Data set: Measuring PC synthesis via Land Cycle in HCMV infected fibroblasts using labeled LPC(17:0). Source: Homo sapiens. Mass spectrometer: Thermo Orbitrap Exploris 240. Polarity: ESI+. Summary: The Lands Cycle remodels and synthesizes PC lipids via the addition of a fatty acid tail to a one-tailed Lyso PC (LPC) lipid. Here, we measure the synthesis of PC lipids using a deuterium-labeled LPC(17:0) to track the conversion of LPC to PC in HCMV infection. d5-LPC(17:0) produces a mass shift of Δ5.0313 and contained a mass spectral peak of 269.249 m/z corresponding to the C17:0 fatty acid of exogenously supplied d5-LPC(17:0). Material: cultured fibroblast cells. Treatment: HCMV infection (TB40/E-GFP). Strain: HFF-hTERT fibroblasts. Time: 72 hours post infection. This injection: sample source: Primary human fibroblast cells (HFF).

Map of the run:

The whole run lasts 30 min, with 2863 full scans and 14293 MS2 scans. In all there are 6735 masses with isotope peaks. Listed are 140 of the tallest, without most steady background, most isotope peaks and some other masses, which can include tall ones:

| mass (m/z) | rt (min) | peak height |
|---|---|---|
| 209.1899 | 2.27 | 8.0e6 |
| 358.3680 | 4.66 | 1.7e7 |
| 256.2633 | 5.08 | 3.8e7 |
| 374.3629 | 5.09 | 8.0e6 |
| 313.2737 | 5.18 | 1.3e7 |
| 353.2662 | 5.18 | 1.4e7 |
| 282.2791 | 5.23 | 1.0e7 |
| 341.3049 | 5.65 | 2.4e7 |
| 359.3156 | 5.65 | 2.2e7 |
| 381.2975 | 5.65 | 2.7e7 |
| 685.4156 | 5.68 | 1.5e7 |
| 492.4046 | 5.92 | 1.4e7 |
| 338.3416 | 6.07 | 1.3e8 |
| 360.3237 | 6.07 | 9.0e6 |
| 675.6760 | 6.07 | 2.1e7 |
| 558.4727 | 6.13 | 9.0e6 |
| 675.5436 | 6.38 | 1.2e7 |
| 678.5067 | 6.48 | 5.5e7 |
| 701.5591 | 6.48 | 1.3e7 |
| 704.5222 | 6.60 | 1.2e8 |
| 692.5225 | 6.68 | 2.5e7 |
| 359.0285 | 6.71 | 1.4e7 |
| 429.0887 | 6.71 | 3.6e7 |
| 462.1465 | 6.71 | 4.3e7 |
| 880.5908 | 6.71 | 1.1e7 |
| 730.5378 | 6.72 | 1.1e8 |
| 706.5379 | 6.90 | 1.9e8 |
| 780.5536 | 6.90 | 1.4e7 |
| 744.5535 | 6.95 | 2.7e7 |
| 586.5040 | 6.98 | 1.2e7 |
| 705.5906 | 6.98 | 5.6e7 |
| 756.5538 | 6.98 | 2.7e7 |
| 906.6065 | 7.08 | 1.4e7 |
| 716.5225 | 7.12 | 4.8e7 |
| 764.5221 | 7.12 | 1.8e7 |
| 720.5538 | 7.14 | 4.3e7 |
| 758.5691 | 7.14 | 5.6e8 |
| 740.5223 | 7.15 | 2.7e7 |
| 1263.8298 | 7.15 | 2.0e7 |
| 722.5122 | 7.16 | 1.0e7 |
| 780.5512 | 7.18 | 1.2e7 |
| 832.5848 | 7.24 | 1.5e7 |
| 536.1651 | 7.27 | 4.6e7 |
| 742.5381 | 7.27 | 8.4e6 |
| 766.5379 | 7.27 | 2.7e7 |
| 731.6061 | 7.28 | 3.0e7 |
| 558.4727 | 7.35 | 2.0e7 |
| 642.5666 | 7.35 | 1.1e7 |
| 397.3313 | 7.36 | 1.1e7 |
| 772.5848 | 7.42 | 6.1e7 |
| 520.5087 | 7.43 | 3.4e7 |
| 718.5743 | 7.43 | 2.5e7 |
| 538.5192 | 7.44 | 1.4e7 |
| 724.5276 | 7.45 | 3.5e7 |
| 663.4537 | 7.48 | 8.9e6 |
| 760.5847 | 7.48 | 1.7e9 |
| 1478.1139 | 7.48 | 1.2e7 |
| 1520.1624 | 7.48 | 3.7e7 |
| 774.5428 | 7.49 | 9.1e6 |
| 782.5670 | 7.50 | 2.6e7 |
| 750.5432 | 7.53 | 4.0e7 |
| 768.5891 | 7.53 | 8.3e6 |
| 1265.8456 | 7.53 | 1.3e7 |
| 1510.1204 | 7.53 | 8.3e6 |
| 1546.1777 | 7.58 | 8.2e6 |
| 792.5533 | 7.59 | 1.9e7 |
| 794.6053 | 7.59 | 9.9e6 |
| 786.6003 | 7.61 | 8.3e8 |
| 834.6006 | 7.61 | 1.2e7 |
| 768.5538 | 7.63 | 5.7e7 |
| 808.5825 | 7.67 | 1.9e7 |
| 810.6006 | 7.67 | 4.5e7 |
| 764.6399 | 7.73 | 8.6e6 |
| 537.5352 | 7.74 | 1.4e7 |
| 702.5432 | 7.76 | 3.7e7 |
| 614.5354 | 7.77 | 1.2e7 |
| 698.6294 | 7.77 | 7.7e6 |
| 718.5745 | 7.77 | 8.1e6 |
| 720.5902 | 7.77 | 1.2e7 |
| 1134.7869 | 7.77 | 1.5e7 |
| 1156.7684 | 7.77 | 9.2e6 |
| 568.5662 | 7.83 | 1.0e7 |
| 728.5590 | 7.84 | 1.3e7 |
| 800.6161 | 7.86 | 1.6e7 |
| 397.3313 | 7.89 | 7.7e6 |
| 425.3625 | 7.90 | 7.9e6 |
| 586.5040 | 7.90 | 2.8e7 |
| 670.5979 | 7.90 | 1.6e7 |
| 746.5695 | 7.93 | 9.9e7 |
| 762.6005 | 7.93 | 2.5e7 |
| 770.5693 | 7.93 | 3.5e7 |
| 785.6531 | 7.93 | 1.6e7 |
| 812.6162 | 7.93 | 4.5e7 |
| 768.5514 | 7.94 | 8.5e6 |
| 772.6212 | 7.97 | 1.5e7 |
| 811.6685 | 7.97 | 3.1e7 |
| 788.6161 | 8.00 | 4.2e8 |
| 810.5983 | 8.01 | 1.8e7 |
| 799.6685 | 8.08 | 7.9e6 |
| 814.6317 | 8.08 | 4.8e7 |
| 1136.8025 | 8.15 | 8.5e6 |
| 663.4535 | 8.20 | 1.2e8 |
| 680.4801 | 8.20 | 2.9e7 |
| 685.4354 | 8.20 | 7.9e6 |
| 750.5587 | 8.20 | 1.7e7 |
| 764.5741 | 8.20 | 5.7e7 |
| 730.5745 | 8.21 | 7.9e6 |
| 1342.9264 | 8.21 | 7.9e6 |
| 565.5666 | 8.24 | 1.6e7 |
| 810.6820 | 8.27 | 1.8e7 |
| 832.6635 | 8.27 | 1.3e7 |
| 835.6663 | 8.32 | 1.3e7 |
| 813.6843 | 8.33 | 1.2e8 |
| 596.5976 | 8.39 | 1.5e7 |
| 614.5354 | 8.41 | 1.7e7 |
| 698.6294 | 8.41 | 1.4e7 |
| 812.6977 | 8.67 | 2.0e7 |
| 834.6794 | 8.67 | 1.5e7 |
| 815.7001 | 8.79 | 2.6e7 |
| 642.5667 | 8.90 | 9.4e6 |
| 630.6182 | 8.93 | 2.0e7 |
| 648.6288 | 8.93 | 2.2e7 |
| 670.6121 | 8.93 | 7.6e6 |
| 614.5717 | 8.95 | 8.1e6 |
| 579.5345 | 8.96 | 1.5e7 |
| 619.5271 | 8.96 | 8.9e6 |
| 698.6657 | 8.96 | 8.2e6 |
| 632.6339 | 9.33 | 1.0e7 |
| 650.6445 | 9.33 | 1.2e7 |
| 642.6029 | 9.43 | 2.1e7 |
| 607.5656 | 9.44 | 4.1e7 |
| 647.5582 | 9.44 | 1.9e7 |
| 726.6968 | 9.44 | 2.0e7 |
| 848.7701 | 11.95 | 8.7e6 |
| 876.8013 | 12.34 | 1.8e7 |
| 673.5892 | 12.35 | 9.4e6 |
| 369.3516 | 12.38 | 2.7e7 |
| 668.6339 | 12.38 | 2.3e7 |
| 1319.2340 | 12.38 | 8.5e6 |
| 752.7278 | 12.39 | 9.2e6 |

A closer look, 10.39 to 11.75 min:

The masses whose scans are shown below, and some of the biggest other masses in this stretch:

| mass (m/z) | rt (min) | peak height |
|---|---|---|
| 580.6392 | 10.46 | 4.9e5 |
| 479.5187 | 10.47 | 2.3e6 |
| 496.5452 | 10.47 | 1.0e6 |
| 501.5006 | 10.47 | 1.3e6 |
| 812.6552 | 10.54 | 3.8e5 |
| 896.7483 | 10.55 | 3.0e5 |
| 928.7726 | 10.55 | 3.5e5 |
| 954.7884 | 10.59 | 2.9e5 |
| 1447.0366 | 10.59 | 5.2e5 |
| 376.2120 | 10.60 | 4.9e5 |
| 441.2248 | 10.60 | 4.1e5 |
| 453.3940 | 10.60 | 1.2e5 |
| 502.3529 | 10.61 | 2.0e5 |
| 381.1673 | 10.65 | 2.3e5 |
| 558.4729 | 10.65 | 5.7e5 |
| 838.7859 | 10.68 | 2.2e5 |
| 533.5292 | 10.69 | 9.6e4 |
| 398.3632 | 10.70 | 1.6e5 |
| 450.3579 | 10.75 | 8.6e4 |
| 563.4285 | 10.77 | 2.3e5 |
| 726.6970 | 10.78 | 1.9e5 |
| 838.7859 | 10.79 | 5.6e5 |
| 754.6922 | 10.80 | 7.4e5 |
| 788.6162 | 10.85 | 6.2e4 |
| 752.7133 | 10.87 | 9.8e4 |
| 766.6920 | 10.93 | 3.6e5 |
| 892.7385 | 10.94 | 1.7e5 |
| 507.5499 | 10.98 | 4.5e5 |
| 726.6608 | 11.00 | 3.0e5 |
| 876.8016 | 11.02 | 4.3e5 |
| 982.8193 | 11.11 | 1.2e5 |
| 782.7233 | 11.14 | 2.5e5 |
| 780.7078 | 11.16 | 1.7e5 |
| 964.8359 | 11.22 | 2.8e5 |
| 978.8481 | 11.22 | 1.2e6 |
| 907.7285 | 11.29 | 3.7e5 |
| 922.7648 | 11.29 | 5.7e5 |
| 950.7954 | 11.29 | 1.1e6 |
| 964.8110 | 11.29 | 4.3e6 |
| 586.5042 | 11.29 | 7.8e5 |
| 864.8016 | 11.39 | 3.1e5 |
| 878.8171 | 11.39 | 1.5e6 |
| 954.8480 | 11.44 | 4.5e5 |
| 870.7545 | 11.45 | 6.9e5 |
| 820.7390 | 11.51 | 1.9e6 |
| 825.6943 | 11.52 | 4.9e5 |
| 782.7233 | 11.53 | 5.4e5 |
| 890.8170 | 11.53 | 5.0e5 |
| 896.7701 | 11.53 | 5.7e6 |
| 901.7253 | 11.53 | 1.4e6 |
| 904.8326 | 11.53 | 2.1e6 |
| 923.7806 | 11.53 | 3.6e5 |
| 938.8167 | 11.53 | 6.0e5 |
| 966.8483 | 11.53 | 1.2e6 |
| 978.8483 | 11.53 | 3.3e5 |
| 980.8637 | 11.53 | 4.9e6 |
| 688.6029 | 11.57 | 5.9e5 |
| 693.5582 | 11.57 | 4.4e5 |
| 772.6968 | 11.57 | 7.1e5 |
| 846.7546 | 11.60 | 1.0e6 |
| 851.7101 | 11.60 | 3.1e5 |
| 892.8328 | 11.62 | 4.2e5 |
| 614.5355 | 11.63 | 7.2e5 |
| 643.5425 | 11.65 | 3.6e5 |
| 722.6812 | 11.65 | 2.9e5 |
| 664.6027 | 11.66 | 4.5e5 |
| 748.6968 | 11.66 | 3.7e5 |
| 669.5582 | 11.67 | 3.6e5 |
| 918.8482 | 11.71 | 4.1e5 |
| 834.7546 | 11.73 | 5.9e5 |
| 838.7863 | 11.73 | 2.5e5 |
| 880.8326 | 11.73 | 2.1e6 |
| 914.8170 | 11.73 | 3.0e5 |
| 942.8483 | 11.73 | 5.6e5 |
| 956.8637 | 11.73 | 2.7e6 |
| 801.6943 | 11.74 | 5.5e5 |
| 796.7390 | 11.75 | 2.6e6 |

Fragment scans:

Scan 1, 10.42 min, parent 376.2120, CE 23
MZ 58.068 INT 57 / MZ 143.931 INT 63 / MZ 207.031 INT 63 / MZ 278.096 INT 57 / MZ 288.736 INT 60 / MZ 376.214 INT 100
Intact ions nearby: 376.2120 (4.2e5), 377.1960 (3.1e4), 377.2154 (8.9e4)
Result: Tentative composition C21H30NO5+. A better scan would help confirm this. Much of the strong signal is not assigned to this ion.

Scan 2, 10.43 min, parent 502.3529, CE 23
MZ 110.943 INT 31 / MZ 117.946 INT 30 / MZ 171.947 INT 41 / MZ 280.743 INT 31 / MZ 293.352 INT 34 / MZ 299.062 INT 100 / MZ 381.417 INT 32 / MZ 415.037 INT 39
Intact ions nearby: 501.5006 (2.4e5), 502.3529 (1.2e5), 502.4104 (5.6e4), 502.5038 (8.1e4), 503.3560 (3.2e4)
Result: Reads as siloxane background ion. A better scan would help confirm this. The spectrum may be mixed.

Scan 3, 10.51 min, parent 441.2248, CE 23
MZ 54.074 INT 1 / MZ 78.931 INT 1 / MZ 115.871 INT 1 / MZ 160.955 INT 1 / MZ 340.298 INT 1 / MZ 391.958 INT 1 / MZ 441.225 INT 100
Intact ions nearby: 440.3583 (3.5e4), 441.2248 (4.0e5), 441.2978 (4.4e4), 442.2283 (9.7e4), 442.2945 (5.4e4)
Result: Tentative composition C24H34NaO6+. This ion alone may not settle the call.

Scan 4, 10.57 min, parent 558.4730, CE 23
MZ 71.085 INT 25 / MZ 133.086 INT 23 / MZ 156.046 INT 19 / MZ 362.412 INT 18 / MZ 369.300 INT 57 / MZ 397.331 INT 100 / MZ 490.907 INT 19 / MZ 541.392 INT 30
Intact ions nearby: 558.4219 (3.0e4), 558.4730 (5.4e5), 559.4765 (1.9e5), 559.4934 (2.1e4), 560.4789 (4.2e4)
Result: Tentative composition C32H64NO6+.
Annotated peaks: 71.085 C5H11+ | 369.300 C22H41O4+ loss of C10H23NO2 | 397.331 C24H45O4+ loss of C8H19NO2

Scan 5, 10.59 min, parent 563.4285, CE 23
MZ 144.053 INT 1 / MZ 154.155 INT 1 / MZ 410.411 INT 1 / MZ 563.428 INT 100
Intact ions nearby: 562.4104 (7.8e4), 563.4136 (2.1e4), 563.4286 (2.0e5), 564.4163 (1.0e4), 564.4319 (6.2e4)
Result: The ion is C32H60NaO6+. This ion alone may not settle the call.

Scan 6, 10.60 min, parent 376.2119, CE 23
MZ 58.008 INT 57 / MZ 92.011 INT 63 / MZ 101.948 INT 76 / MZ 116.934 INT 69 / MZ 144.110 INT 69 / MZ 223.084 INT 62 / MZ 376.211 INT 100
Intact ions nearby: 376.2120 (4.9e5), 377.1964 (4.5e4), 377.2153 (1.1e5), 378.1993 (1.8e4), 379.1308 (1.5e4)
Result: Tentative composition C21H30NO5+. A better scan would help confirm this. Much of the strong signal is not assigned to this ion.

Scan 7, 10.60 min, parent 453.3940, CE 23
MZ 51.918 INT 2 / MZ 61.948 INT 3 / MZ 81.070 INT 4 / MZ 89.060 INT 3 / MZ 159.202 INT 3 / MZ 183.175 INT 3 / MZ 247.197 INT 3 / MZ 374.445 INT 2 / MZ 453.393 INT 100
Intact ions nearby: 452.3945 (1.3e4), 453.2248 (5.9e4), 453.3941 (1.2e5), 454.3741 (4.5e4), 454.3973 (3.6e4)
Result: Tentative composition C28H53O4+. May be an in-source fragment.

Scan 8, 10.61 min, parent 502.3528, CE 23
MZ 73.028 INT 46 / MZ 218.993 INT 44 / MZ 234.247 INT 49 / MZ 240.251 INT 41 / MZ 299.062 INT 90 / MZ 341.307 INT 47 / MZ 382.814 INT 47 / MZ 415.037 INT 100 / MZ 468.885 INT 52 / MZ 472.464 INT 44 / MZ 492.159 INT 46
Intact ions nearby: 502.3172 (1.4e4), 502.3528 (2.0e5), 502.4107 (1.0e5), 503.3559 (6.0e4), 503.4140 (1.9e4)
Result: Reads as siloxane background ion. A better scan would help confirm this.

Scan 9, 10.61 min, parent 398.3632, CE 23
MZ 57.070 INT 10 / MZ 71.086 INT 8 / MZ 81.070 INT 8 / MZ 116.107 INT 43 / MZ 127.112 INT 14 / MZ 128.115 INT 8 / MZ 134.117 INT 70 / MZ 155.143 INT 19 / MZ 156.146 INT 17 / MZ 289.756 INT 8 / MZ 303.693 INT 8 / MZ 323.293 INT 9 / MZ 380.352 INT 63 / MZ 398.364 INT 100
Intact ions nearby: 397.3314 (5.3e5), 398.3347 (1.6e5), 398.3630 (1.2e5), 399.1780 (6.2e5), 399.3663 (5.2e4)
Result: A weak lead: FA 18:1 amide of diisopropanolamine, C24H47NO3, [M+H]+. The spectrum may be mixed.
Annotated peaks: 57.070 C4H9+ | 71.086 C5H11+ | 81.070 C6H9+ | 116.107 C6H14NO+ | 127.112 C8H15O+ | 134.117 C6H16NO2+ | 155.143 C10H19O+ | 323.293 C21H39O2+ loss of C3H9NO | 380.352 C24H46NO2+ loss of H2O | 398.364 C24H48NO3+ precursor

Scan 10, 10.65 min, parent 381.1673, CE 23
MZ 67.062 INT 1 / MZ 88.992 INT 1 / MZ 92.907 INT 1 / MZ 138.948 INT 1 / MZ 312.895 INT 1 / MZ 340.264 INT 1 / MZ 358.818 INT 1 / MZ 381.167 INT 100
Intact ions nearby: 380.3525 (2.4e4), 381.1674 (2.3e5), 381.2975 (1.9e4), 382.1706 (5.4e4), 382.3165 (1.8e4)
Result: Tentative composition C21H26NaO5+. This ion alone may not settle the call.

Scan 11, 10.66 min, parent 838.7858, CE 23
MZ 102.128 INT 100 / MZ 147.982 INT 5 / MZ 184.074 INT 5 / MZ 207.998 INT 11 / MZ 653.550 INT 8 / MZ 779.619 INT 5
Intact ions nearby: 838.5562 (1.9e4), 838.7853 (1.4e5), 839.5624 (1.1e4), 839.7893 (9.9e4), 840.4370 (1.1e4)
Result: Tentative composition C52H104NO6+.

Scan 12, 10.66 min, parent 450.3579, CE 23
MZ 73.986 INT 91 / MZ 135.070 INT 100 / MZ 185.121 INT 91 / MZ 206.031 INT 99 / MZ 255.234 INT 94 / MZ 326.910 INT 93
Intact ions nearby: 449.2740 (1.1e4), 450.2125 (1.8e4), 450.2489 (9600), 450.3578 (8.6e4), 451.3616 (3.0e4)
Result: Tentative composition C27H48NO4+. A better scan would help confirm this.

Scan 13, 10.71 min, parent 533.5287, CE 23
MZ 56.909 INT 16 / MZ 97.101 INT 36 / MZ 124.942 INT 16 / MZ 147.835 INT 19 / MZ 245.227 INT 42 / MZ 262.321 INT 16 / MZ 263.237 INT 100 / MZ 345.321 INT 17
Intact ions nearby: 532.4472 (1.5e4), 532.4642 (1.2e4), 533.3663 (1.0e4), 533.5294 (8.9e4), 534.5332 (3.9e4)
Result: Tentative composition C36H69O2+.
Annotated peaks: 97.101 C7H13+ | 245.227 C18H29+ | 263.237 C18H31O+
Ranked candidates for C36H68O2 [M+H]+: 0.42 16-methylheptadecyl (9Z,12Z)-octadeca-9,12-dienoate, CCCCCC=CCC=CCCCCCCCC(=O)OCCCCCCCCCCCCCCCC(C)C | 0.10 Stearyl linoleate, CCCCCC=CCC=CCCCCCCCC(=O)OCCCCCCCCCCCCCCCCCC | 0.04 15-methylheptadecyl (9Z,12Z)-octadeca-9,12-dienoate, CCCCCC=CCC=CCCCCCCCC(=O)OCCCCCCCCCCCCCCC(C)CC | 0.44 not listed

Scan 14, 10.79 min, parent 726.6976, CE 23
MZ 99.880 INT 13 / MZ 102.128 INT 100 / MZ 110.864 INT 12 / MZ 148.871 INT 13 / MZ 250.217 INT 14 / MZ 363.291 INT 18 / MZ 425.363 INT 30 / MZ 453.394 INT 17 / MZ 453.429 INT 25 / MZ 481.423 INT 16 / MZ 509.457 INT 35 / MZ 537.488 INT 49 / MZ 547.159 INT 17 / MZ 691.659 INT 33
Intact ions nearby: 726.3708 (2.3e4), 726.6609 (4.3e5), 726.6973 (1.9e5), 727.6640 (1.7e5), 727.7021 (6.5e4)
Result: Precursor loses H2O + NH3 to 691.659. Tentative formulas, best first: C45H92NO5+, score 0.29. The spectrum may be mixed.

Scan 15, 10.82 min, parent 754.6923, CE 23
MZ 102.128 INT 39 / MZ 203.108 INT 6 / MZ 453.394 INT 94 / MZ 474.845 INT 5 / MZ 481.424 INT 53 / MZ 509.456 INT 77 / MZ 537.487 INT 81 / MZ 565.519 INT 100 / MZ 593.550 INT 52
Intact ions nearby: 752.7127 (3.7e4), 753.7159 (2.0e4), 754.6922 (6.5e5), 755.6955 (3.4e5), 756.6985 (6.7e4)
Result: The ion is C46H92NO6+.
Annotated peaks: 453.394 C28H53O4+ | 481.424 C30H57O4+ | 509.456 C32H61O4+ | 537.487 C34H65O4+ | 565.519 C36H69O4+ loss of C10H23NO2 | 593.550 C38H73O4+ loss of C8H19NO2

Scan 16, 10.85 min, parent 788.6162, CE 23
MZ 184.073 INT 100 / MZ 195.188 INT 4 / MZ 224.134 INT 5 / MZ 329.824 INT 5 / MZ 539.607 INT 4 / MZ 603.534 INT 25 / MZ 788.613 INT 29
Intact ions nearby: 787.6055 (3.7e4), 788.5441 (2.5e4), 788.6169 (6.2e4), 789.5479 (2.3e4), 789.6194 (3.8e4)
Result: Fragments are those of a phosphatidylcholine. Mass fits PC 36:1, C44H86NO8P, as [M+H]+. Only the total of carbons and double bonds is known.
Annotated peaks: 184.073 C5H15NO4P+ | 603.534 C39H71O4+ | 788.613 C44H87NO8P+ precursor

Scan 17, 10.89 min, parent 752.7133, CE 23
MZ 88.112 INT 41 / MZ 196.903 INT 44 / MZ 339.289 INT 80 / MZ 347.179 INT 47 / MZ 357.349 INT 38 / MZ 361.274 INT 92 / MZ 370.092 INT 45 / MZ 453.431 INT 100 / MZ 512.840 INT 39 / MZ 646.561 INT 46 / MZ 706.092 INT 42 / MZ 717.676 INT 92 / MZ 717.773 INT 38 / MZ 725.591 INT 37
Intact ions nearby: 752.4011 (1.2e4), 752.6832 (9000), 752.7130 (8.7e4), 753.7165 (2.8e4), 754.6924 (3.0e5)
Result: Tentative composition C47H94NO5+.

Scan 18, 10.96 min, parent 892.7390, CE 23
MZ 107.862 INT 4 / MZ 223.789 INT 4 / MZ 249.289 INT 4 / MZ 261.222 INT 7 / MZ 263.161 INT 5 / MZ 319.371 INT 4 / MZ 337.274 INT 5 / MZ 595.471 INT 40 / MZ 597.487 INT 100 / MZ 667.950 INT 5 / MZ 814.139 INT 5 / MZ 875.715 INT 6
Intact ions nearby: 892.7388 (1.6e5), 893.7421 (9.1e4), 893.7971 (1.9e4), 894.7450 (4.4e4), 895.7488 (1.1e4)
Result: [M+NH4]+ of TG 54:8, C57H94O6 (rule-based lipid annotation).
Annotated peaks: 261.222 C18H29O+ | 337.274 C21H37O3+ | 595.471 C39H63O4+ | 597.487 C39H65O4+

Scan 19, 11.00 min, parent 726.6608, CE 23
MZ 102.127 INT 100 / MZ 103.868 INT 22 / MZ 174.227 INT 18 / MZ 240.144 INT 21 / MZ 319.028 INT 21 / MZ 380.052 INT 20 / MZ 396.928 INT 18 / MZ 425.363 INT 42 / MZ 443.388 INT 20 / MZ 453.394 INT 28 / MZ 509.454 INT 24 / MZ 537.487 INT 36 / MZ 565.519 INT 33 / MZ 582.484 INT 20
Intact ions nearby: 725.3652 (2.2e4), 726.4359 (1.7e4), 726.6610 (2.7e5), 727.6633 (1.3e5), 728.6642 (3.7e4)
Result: The ion is C44H88NO6+.
Annotated peaks: 240.144 C9H22NO6+ | 425.363 C26H49O4+ | 453.394 C28H53O4+ | 537.487 C34H65O4+ loss of C10H23NO2 | 565.519 C36H69O4+ loss of C8H19NO2

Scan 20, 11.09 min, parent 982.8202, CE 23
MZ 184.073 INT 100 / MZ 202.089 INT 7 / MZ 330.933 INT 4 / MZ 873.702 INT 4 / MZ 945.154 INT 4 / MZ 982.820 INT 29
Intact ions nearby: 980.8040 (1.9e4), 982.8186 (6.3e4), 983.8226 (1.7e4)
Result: Tentative composition C58H113NO8P+.
Annotated peaks: 184.073 C5H15NO4P+ | 982.820 C58H113NO8P+ precursor

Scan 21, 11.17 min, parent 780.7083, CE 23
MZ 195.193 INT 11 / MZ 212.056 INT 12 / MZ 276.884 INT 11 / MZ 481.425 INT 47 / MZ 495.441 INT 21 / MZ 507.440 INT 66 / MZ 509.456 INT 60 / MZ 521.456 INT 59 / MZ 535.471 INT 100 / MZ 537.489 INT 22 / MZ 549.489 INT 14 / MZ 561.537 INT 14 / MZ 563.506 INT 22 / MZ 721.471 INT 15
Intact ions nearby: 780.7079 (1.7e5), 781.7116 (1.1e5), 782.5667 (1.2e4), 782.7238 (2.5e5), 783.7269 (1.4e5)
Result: Level 3: TG 45:1 | C48H90O6 | [M+NH4]+.
Annotated peaks: 481.425 C30H57O4+ | 495.441 C31H59O4+ | 507.440 C32H59O4+ | 509.456 C32H61O4+ | 521.456 C33H61O4+ | 535.471 C34H63O4+

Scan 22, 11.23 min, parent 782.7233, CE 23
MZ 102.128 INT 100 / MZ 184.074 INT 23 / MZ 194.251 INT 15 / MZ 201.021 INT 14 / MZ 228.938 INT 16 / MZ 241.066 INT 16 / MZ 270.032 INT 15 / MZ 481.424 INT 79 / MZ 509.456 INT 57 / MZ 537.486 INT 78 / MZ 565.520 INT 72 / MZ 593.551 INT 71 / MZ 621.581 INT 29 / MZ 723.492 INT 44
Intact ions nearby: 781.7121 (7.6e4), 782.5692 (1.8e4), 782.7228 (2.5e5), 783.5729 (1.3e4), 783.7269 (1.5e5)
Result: The ion is C48H96NO6+.
Annotated peaks: 481.424 C30H57O4+ | 509.456 C32H61O4+ | 537.486 C34H65O4+ | 565.520 C36H69O4+ | 593.551 C38H73O4+ loss of C10H23NO2 | 621.581 C40H77O4+ loss of C8H19NO2

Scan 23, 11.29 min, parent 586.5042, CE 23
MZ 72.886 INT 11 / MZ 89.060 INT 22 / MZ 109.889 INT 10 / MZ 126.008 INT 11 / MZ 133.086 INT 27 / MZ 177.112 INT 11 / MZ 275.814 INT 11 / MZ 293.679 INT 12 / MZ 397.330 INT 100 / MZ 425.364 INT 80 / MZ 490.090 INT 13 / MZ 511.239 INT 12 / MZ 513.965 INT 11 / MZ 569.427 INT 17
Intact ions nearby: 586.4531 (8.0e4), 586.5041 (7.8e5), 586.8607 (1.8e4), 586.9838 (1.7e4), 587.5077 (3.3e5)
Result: Tentative composition C34H68NO6+.
Annotated peaks: 397.330 C24H45O4+ loss of C10H23NO2 | 425.364 C26H49O4+ loss of C8H19NO2

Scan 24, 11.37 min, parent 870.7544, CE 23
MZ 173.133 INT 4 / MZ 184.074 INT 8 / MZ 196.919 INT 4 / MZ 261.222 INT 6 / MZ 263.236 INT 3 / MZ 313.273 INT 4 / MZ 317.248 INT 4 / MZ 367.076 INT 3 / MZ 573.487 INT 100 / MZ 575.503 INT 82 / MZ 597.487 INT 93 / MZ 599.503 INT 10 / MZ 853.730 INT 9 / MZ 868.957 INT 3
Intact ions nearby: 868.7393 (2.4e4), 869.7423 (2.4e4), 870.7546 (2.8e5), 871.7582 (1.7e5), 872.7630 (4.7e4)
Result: [M+NH4]+ of TG 52:5, C55H96O6 (rule-based lipid annotation).
Annotated peaks: 261.222 C18H29O+ | 573.487 C37H65O4+ | 575.503 C37H67O4+ | 597.487 C39H65O4+ | 599.503 C39H67O4+ | 853.730 C55H97O6+ loss of NH3

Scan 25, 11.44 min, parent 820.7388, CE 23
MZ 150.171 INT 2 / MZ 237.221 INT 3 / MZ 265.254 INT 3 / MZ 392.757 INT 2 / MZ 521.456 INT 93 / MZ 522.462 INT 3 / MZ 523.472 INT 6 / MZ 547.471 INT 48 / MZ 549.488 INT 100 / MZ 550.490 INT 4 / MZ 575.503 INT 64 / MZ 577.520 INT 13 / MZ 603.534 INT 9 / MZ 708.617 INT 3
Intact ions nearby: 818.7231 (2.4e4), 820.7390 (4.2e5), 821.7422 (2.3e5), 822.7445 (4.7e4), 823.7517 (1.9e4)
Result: Level 3: TG 48:2 | C51H94O6 | [M+NH4]+.
Annotated peaks: 521.456 C33H61O4+ | 523.472 C33H63O4+ | 547.471 C35H63O4+ | 549.488 C35H65O4+ | 575.503 C37H67O4+ | 577.520 C37H69O4+ | 603.534 C39H71O4+

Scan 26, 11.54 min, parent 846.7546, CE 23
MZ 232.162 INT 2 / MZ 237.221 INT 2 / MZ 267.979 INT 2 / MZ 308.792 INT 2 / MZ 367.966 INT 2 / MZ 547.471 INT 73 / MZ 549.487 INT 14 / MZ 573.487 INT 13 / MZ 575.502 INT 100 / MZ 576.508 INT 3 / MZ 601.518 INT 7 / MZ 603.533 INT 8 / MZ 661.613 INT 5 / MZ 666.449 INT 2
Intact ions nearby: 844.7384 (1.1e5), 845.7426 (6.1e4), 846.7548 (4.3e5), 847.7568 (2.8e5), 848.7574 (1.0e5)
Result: Level 3: TG 50:3 | C53H96O6 | [M+NH4]+.
Annotated peaks: 547.471 C35H63O4+ | 549.487 C35H65O4+ | 573.487 C37H65O4+ | 575.502 C37H67O4+ | 601.518 C39H69O4+ | 603.533 C39H71O4+ | 661.613 C43H81O4+ loss of C10H19NO2

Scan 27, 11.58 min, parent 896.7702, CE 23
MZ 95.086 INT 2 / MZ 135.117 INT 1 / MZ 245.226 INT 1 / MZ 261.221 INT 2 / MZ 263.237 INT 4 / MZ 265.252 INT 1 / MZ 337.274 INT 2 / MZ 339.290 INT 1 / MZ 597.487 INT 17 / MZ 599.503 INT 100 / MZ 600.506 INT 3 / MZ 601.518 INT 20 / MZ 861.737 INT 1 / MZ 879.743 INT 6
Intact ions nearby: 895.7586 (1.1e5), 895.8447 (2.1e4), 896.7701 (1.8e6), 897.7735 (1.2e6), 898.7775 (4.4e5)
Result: [M+NH4]+ of TG 54:6, C57H98O6 (rule-based lipid annotation).
Annotated peaks: 597.487 C39H65O4+ | 599.503 C39H67O4+ | 601.518 C39H69O4+ | 879.743 C57H99O6+ loss of NH3

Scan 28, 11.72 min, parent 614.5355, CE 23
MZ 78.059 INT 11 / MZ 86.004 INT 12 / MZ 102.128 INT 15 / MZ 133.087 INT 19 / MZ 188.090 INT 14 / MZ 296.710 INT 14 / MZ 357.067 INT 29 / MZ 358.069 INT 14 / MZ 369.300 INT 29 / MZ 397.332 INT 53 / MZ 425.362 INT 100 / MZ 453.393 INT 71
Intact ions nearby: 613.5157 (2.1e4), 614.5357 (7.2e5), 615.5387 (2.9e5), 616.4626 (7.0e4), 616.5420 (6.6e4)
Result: Ion C36H72NO6+, likely [M+NH4]+ of C36H68O6; structure open.
Annotated peaks: 369.300 C22H41O4+ | 397.332 C24H45O4+ | 425.362 C26H49O4+ loss of C10H23NO2 | 453.393 C28H53O4+ loss of C8H19NO2

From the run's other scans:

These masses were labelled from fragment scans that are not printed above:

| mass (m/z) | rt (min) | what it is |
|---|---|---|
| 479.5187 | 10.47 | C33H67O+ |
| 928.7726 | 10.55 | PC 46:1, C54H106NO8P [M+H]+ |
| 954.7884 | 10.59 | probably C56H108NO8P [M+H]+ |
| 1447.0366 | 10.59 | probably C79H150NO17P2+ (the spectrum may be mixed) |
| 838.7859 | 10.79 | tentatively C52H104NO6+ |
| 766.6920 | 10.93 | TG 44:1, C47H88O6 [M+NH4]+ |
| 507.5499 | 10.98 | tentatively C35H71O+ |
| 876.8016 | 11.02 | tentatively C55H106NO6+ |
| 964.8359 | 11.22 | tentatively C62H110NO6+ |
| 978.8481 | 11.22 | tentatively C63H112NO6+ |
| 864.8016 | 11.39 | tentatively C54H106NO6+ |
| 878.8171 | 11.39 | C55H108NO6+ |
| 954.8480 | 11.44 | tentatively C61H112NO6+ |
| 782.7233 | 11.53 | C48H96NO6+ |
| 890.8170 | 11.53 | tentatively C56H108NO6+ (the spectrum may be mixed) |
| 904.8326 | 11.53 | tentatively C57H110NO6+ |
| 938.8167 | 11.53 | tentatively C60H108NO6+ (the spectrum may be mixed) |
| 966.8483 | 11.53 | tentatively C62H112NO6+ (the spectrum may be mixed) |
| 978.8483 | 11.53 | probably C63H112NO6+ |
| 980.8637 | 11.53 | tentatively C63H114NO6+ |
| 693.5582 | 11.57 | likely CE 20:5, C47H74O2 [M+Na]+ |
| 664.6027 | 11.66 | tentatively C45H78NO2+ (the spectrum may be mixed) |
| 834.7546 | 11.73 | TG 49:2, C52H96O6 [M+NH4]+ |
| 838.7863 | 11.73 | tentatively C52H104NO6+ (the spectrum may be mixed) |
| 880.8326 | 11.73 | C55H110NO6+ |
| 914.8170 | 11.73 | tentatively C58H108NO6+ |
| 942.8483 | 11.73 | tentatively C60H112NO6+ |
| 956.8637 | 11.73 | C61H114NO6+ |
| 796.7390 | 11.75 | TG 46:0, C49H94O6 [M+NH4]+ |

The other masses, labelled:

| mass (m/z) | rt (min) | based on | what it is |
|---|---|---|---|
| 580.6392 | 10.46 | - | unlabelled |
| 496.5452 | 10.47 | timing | probably [M+NH4]+ of the molecule that gives 479.5187 (C33H66O) |
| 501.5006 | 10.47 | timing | probably [M+Na]+ of the molecule that gives 479.5187 (C33H66O) |
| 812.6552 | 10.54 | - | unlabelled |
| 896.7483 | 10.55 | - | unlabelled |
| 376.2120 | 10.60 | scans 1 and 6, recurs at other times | tentatively C21H30NO5+ (the spectrum may be mixed) (perhaps background, or a peak's tail) |
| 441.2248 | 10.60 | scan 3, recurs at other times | tentatively C24H34NaO6+ (perhaps background, or a peak's tail) |
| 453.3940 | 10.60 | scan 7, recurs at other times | tentatively C28H53O4+ (perhaps background, or a peak's tail) |
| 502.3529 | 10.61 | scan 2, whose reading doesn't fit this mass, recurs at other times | unlabelled (perhaps background, or a peak's tail) |
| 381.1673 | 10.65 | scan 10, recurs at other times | tentatively C21H26NaO5+ (perhaps background, or a peak's tail) |
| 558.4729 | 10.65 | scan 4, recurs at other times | tentatively C32H64NO6+ (perhaps background, or a peak's tail) |
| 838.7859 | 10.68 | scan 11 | tentatively C52H104NO6+ |
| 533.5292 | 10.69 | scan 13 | tentatively C36H69O2+ |
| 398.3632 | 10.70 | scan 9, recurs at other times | tentatively FA 18:1 amide of diisopropanolamine, C24H47NO3 [M+H]+ (the spectrum may be mixed), usually a lab contaminant (perhaps background, or a peak's tail) |
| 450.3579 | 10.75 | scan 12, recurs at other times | tentatively C27H48NO4+ (perhaps background, or a peak's tail) |
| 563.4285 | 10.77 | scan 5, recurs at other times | probably C32H60NaO6+ (perhaps background, or a peak's tail) |
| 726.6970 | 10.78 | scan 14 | unlabelled |
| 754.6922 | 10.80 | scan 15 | C46H92NO6+ |
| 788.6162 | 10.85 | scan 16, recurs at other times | PC 36:1, C44H86NO8P [M+H]+ (perhaps background, or a peak's tail) |
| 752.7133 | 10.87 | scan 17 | tentatively C47H94NO5+ |
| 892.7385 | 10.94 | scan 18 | TG 54:8, C57H94O6 [M+NH4]+ |
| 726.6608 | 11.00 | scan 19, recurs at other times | C44H88NO6+ (perhaps background, or a peak's tail) |
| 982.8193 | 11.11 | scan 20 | tentatively C58H113NO8P+ |
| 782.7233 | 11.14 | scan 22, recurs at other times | C48H96NO6+ (perhaps background, or a peak's tail) |
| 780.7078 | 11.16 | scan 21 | TG 45:1, C48H90O6 [M+NH4]+ |
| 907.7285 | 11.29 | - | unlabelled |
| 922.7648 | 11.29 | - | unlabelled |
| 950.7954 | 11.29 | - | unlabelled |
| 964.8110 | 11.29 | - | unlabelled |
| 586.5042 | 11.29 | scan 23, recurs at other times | tentatively C34H68NO6+ (perhaps background, or a peak's tail) |
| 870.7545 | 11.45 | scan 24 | TG 52:5, C55H96O6 [M+NH4]+ |
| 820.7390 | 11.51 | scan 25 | TG 48:2, C51H94O6 [M+NH4]+ |
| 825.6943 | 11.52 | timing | probably [M+Na]+ of the molecule that gives 820.7390 (TG 48:2) |
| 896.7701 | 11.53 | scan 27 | TG 54:6, C57H98O6 [M+NH4]+ |
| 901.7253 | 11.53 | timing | probably [M+Na]+ of the molecule that gives 896.7701 (TG 54:6) |
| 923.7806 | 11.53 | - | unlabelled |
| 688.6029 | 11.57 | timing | probably [M+NH4]+ of the molecule that gives 693.5582 (likely CE 20:5) |
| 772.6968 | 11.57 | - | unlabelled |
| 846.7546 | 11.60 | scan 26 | TG 50:3, C53H96O6 [M+NH4]+ |
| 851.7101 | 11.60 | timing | probably [M+Na]+ of the molecule that gives 846.7546 (TG 50:3) |
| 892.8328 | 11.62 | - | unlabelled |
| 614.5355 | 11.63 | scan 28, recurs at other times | probably C36H68O6 [M+NH4]+ (perhaps background, or a peak's tail) |
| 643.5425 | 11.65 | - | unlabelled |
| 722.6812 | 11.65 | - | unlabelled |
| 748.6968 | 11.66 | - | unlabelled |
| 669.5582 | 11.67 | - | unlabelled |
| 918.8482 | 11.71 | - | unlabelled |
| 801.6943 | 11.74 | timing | probably [M+Na]+ of the molecule that gives 796.7390 (TG 46:0) |

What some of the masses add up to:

- At 10.47 min, 3 masses probably come from one molecule, C33H66O: 479.5187 [M+H]+, 501.5006 [M+Na]+ and 496.5452 [M+NH4]+.
- At 11.51 min, 2 masses probably come from one molecule, TG 48:2 (C51H94O6): 820.7390 [M+NH4]+ and 825.6943 [M+Na]+.
- At 11.53 min, 2 masses probably come from one molecule, TG 54:6 (C57H98O6): 896.7701 [M+NH4]+ and 901.7253 [M+Na]+.
- At 11.57 min, 2 masses probably come from one molecule, likely CE 20:5 (C47H74O2): 693.5582 [M+Na]+ and 688.6029 [M+NH4]+.
- At 11.60 min, 2 masses probably come from one molecule, TG 50:3 (C53H96O6): 846.7546 [M+NH4]+ and 851.7101 [M+Na]+.
- At 11.75 min, 2 masses probably come from one molecule, TG 46:0 (C49H94O6): 796.7390 [M+NH4]+ and 801.6943 [M+Na]+.